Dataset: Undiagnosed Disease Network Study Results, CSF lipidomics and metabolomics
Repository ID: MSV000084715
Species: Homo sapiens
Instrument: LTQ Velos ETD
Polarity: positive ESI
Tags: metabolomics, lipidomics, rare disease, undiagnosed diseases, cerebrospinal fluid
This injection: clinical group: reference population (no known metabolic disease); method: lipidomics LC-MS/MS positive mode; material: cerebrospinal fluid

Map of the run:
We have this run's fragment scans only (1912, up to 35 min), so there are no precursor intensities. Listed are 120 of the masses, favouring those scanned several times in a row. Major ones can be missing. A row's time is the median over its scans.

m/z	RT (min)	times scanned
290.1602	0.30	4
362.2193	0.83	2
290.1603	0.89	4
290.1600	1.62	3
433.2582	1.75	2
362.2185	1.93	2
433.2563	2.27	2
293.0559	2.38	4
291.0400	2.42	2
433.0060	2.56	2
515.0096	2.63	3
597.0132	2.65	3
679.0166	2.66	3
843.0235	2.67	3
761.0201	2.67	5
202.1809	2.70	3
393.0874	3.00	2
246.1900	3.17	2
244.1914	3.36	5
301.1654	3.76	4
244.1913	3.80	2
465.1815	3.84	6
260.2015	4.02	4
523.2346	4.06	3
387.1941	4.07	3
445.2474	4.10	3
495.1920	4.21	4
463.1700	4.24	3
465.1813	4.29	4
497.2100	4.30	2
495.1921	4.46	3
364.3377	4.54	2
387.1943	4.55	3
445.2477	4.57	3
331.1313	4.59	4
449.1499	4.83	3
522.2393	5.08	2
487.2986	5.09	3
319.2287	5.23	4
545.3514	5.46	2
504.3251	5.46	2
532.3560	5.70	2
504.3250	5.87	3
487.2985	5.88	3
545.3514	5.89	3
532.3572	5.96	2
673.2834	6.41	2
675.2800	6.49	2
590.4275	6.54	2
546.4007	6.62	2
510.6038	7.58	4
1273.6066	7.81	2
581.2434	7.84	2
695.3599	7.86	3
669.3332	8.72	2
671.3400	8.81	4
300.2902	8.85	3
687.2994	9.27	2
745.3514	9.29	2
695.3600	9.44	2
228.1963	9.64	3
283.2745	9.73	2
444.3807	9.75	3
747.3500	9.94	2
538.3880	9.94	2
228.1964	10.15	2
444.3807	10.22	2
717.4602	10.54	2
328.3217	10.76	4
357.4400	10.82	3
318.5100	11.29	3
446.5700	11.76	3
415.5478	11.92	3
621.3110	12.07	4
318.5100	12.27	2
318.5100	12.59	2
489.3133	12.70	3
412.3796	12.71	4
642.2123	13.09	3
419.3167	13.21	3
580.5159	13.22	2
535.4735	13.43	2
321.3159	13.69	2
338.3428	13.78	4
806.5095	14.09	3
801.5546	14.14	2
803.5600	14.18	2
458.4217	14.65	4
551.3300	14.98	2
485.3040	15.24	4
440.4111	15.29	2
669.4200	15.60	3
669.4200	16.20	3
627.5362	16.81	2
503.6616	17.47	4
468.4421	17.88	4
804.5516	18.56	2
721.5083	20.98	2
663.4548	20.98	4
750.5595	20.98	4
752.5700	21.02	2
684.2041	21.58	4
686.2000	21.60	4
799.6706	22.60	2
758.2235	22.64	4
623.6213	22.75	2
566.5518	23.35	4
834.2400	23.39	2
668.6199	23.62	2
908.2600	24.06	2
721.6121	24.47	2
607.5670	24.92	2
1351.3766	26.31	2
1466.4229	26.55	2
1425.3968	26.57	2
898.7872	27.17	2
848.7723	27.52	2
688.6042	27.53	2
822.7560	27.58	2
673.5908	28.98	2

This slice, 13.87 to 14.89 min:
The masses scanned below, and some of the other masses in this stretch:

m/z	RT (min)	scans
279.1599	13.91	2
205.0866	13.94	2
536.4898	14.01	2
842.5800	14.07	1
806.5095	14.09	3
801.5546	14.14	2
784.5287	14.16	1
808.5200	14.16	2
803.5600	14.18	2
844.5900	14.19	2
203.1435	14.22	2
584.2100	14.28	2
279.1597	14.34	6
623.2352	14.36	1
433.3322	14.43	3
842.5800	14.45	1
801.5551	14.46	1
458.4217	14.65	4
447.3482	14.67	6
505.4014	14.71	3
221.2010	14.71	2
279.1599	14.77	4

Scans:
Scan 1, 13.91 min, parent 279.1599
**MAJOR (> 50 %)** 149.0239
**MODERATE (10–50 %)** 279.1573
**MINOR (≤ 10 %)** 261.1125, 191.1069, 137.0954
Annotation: Tentatively Dibutyl phthalate, CCCCOC(=O)c1ccccc1C(=O)OCCCC or a related isomer (C16H22O4, [M+H]+).
Peaks:
  149.0239 C8H5O3+
  279.1573 C16H23O4+ (precursor)

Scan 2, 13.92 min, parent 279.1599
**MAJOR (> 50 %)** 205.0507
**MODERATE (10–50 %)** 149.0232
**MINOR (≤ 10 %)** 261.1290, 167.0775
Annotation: Tentative composition C16H23O4+. Much of the strong signal is not assigned to this ion.

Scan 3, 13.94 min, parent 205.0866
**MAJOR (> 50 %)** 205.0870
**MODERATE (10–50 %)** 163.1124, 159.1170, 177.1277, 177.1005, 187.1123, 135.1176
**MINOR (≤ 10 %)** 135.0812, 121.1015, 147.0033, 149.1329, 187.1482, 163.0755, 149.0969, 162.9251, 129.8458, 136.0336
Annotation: Ion formula C12H13O3+; adduct and structure open. This scan alone may not settle the call.

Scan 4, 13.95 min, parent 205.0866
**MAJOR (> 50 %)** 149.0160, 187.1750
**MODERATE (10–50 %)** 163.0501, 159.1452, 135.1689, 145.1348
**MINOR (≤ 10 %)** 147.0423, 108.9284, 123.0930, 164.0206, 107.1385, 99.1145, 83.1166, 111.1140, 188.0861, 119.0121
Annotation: Ion formula C12H13O3+; adduct and structure open. This scan alone may not settle the call. Much of the strong signal is not assigned to this ion.

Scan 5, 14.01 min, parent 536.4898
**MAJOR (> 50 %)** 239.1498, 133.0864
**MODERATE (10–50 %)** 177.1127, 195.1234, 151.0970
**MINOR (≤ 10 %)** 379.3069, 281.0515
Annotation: Fragments with one fitting formula: 151.0970 C6H15O4+, 133.0864 C6H13O3+. Often a marker: 133.0864 (polyethylene glycol unit); isomers are possible. Formula: undetermined. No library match.

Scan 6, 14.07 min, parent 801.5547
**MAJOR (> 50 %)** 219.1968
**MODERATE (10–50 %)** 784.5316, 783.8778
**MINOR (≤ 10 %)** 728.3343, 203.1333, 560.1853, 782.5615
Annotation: Tentatively Irganox 3114, CC(C)(C)c1cc(Cn2c(=O)n(Cc3cc(C(C)(C)C)c(O)c(C(C)(C)C)c3)c(=O)n(Cc3cc(C(C)(C)C)c(O)c(C(C)(C)C)c3)c2=O)cc(C(C)(C)C)c1O (C48H69N3O6, [M+NH4]+). This scan alone may not settle the call.
Structure candidates for C48H69N3O6 [M+NH4]+, most likely first:
  0.53 Irganox 3114, CC(C)(C)c1cc(Cn2c(=O)n(Cc3cc(C(C)(C)C)c(O)c(C(C)(C)C)c3)c(=O)n(Cc3cc(C(C)(C)C)c(O)c(C(C)(C)C)c3)c2=O)cc(C(C)(C)C)c1O
  0.47 not listed
Peaks:
  219.1968 C12H27O3+

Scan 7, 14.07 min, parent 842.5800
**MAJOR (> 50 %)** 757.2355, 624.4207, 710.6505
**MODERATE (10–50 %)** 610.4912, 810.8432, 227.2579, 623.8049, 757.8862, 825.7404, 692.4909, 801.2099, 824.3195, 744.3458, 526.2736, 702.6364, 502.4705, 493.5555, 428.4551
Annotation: Tentative composition C50H76N5O6+. Another ion of the same compound would help confirm this.

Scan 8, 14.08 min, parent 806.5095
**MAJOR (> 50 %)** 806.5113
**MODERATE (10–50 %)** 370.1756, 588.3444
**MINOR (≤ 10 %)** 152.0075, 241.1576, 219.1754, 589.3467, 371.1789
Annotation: Appears at about the same time as scan 6, and the two masses fit one molecule, C48H69N3O6, as [M+NH4]+ there and [M+Na]+ here. Without that clue: Tentatively CC(C)Cc1cc(Cn2c(=O)n(Cc3cc(CC(C)C)c(O)c(C(C)(C)C)c3)c(=O)n(Cc3cc(CC(C)C)c(O)c(C(C)(C)C)c3)c2=O)cc(C(C)(C)C)c1O or a related isomer (C48H69N3O6, [M+Na]+). Class: Benzene and substituted derivatives.
Peaks:
  152.0075 C3H3N3NaO3+
  219.1754 C15H23O+
  241.1576 C15H22NaO+
  370.1756 C18H25N3NaO4+
  806.5113 C48H69N3NaO6+ (precursor)

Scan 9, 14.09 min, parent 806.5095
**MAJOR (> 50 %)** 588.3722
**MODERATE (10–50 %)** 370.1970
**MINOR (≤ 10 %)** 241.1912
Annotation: Appears at about the same time as scan 6, and together they fit one molecule, C48H69N3O6, as [M+NH4]+ there and [M+Na]+ here. The ion is then C48H69N3NaO6+.
Peaks:
  241.1912 C13H25N2O2+
  370.1970 C15H29N3NaO6+
  588.3722 C37H50NO5+

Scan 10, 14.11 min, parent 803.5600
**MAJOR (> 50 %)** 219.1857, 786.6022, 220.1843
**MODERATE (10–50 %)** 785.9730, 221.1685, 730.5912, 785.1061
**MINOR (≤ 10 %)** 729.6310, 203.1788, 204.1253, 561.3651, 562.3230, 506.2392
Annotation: Tentative composition C48H73N4O6+. The selected precursor is its M+2 isotope peak.

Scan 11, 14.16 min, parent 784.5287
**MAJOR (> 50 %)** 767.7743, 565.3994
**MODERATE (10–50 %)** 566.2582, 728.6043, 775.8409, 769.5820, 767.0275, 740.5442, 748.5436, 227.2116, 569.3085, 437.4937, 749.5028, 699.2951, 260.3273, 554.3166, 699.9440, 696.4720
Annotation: Tentative composition C48H70N3O6+. Another ion of the same compound would help confirm this.

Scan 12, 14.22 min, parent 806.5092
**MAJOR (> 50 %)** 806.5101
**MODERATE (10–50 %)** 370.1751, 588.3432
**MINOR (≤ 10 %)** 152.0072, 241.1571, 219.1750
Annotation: Elutes with scan 6, and together they fit one molecule, C48H69N3O6, as [M+NH4]+ there and [M+Na]+ here. Without that clue: Tentatively CC(C)Cc1cc(Cn2c(=O)n(Cc3cc(CC(C)C)c(O)c(C(C)(C)C)c3)c(=O)n(Cc3cc(CC(C)C)c(O)c(C(C)(C)C)c3)c2=O)cc(C(C)(C)C)c1O or a related isomer (C48H69N3O6, [M+Na]+).
Peaks:
  152.0072 C3H3N3NaO3+
  219.1750 C15H23O+
  241.1571 C15H22NaO+
  370.1751 C18H25N3NaO4+
  588.3432 C33H47N3NaO5+
  806.5101 C48H69N3NaO6+ (precursor)

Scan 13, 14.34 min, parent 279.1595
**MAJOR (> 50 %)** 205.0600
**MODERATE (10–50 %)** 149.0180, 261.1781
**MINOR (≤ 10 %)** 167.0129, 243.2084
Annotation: Ion formula C16H23O4+; adduct and structure open. This scan alone may not settle the call. Much of the strong signal is not assigned to this ion.

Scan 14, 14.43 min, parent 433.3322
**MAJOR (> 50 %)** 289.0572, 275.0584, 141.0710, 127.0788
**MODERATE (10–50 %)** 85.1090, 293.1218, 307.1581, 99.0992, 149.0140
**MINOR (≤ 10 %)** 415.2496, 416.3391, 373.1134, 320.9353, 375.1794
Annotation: Tentative composition C27H45O4+. Much of the strong signal is not assigned to this ion.

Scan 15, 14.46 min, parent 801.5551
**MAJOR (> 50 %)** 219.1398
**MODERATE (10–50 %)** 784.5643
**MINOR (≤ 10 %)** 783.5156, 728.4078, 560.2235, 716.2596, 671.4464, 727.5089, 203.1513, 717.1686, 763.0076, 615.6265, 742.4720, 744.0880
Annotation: Tentative composition C48H73N4O6+. Another ion of the same compound would help confirm this.

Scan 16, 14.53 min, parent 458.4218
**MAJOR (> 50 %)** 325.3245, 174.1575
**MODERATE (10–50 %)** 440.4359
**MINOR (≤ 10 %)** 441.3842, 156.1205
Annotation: Tentative composition C27H56NO4+. This scan alone may not settle the call.

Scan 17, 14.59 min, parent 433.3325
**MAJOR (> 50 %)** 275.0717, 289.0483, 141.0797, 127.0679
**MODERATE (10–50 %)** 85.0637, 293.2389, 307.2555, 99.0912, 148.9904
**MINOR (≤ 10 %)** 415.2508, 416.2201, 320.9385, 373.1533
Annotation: Tentative composition C27H45O4+. This scan alone may not settle the call. Much of the strong signal is not assigned to this ion.

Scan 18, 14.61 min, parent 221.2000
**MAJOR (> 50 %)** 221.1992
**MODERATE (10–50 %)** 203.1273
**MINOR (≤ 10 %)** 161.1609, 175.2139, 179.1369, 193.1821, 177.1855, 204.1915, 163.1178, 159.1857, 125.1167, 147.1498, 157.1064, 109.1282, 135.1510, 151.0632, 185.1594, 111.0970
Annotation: Fragments with one fitting formula: 159.1857 C9H23N2+. Formula: undetermined. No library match.

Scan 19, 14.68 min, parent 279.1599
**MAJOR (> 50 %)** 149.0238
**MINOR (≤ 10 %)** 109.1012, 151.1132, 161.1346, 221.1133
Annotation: Tentatively Dibutyl phthalate, CCCCOC(=O)c1ccccc1C(=O)OCCCC or a related isomer (C16H22O4, [M+H]+). Class: Benzene and substituted derivatives.
Peaks:
  149.0238 C8H5O3+

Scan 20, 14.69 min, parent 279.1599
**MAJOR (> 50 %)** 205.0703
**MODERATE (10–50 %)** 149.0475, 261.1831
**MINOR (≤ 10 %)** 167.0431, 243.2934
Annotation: Ion formula C16H23O4+; adduct and structure open. This scan alone may not settle the call. Much of the strong signal is not assigned to this ion.

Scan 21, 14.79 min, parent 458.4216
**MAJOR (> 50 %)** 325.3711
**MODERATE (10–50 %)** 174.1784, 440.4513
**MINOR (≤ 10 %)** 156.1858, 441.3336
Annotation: Likely formula C27H55NO4 ([M+H]+, ion C27H56NO4+). This scan alone may not settle the call.

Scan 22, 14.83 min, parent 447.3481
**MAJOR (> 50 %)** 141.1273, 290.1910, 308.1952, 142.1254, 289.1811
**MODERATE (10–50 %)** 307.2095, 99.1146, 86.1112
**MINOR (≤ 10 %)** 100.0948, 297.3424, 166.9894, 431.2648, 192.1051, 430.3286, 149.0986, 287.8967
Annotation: Tentative composition C28H47O4+.

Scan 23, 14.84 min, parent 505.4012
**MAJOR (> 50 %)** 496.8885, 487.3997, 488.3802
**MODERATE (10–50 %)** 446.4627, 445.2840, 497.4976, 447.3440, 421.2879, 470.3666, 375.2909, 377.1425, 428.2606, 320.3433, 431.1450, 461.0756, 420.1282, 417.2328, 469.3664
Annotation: Tentative composition C30H53N2O4+.

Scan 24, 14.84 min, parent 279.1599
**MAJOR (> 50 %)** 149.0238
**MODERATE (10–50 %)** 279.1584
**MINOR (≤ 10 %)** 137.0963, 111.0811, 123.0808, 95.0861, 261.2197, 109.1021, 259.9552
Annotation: Tentatively Dibutyl phthalate, CCCCOC(=O)c1ccccc1C(=O)OCCCC or a related isomer (C16H22O4, [M+H]+).
Peaks:
  149.0238 C8H5O3+
  279.1584 C16H23O4+ (precursor)

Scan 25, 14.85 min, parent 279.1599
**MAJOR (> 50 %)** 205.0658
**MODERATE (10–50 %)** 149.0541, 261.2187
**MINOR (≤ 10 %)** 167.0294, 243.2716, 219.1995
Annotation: Ion formula C16H23O4+; adduct and structure open. This scan alone may not settle the call. Much of the strong signal is not assigned to this ion.

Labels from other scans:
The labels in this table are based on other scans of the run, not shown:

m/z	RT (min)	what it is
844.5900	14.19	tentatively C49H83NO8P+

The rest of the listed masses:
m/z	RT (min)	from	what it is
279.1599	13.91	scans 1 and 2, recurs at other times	tentatively Dibutyl phthalate or an isomer, C16H22O4 [M+H]+, usually a lab contaminant (perhaps background, or a peak's tail)
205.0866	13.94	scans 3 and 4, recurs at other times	probably C12H13O3+ (perhaps background, or a peak's tail)
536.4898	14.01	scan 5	unknown
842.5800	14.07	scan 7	tentatively C50H76N5O6+
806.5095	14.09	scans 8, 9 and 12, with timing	tentatively CC(C)Cc1cc(Cn2c(=O)n(Cc3cc(CC(C)C)c(O)c(C(C)(C)C)c3)c(=O)n(Cc3cc(CC(C)C)c(O)c(C(C)(C)C)c3)c2=O)cc(C(C)(C)C)c1O or an isomer, C48H69N3O6 [M+Na]+, usually a lab contaminant, though it may just be [M+Na]+ of the molecule that gives 801.5546 (tentatively Irganox 3114), usually a lab contaminant
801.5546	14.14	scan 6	tentatively Irganox 3114, C48H69N3O6 [M+NH4]+, usually a lab contaminant
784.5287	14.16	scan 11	tentatively C48H70N3O6+
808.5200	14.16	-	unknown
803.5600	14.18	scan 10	perhaps an isotope peak of C48H73N4O6+
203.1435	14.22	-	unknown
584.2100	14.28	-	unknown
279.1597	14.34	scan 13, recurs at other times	probably C16H23O4+ (the spectrum may be mixed) (perhaps background, or a peak's tail)
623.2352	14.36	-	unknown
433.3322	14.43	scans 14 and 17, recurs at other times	tentatively C27H45O4+ (the spectrum may be mixed) (perhaps background, or a peak's tail)
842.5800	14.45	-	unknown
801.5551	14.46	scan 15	tentatively C48H73N4O6+
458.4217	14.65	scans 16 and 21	probably C27H55NO4 [M+H]+
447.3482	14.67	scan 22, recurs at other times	tentatively C28H47O4+ (perhaps background, or a peak's tail)
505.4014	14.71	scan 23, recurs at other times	tentatively C30H53N2O4+ (perhaps background, or a peak's tail)
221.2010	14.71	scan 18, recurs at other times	unknown (perhaps background, or a peak's tail)
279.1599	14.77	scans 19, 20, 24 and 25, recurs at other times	tentatively Dibutyl phthalate or an isomer, C16H22O4 [M+H]+, usually a lab contaminant (perhaps background, or a peak's tail)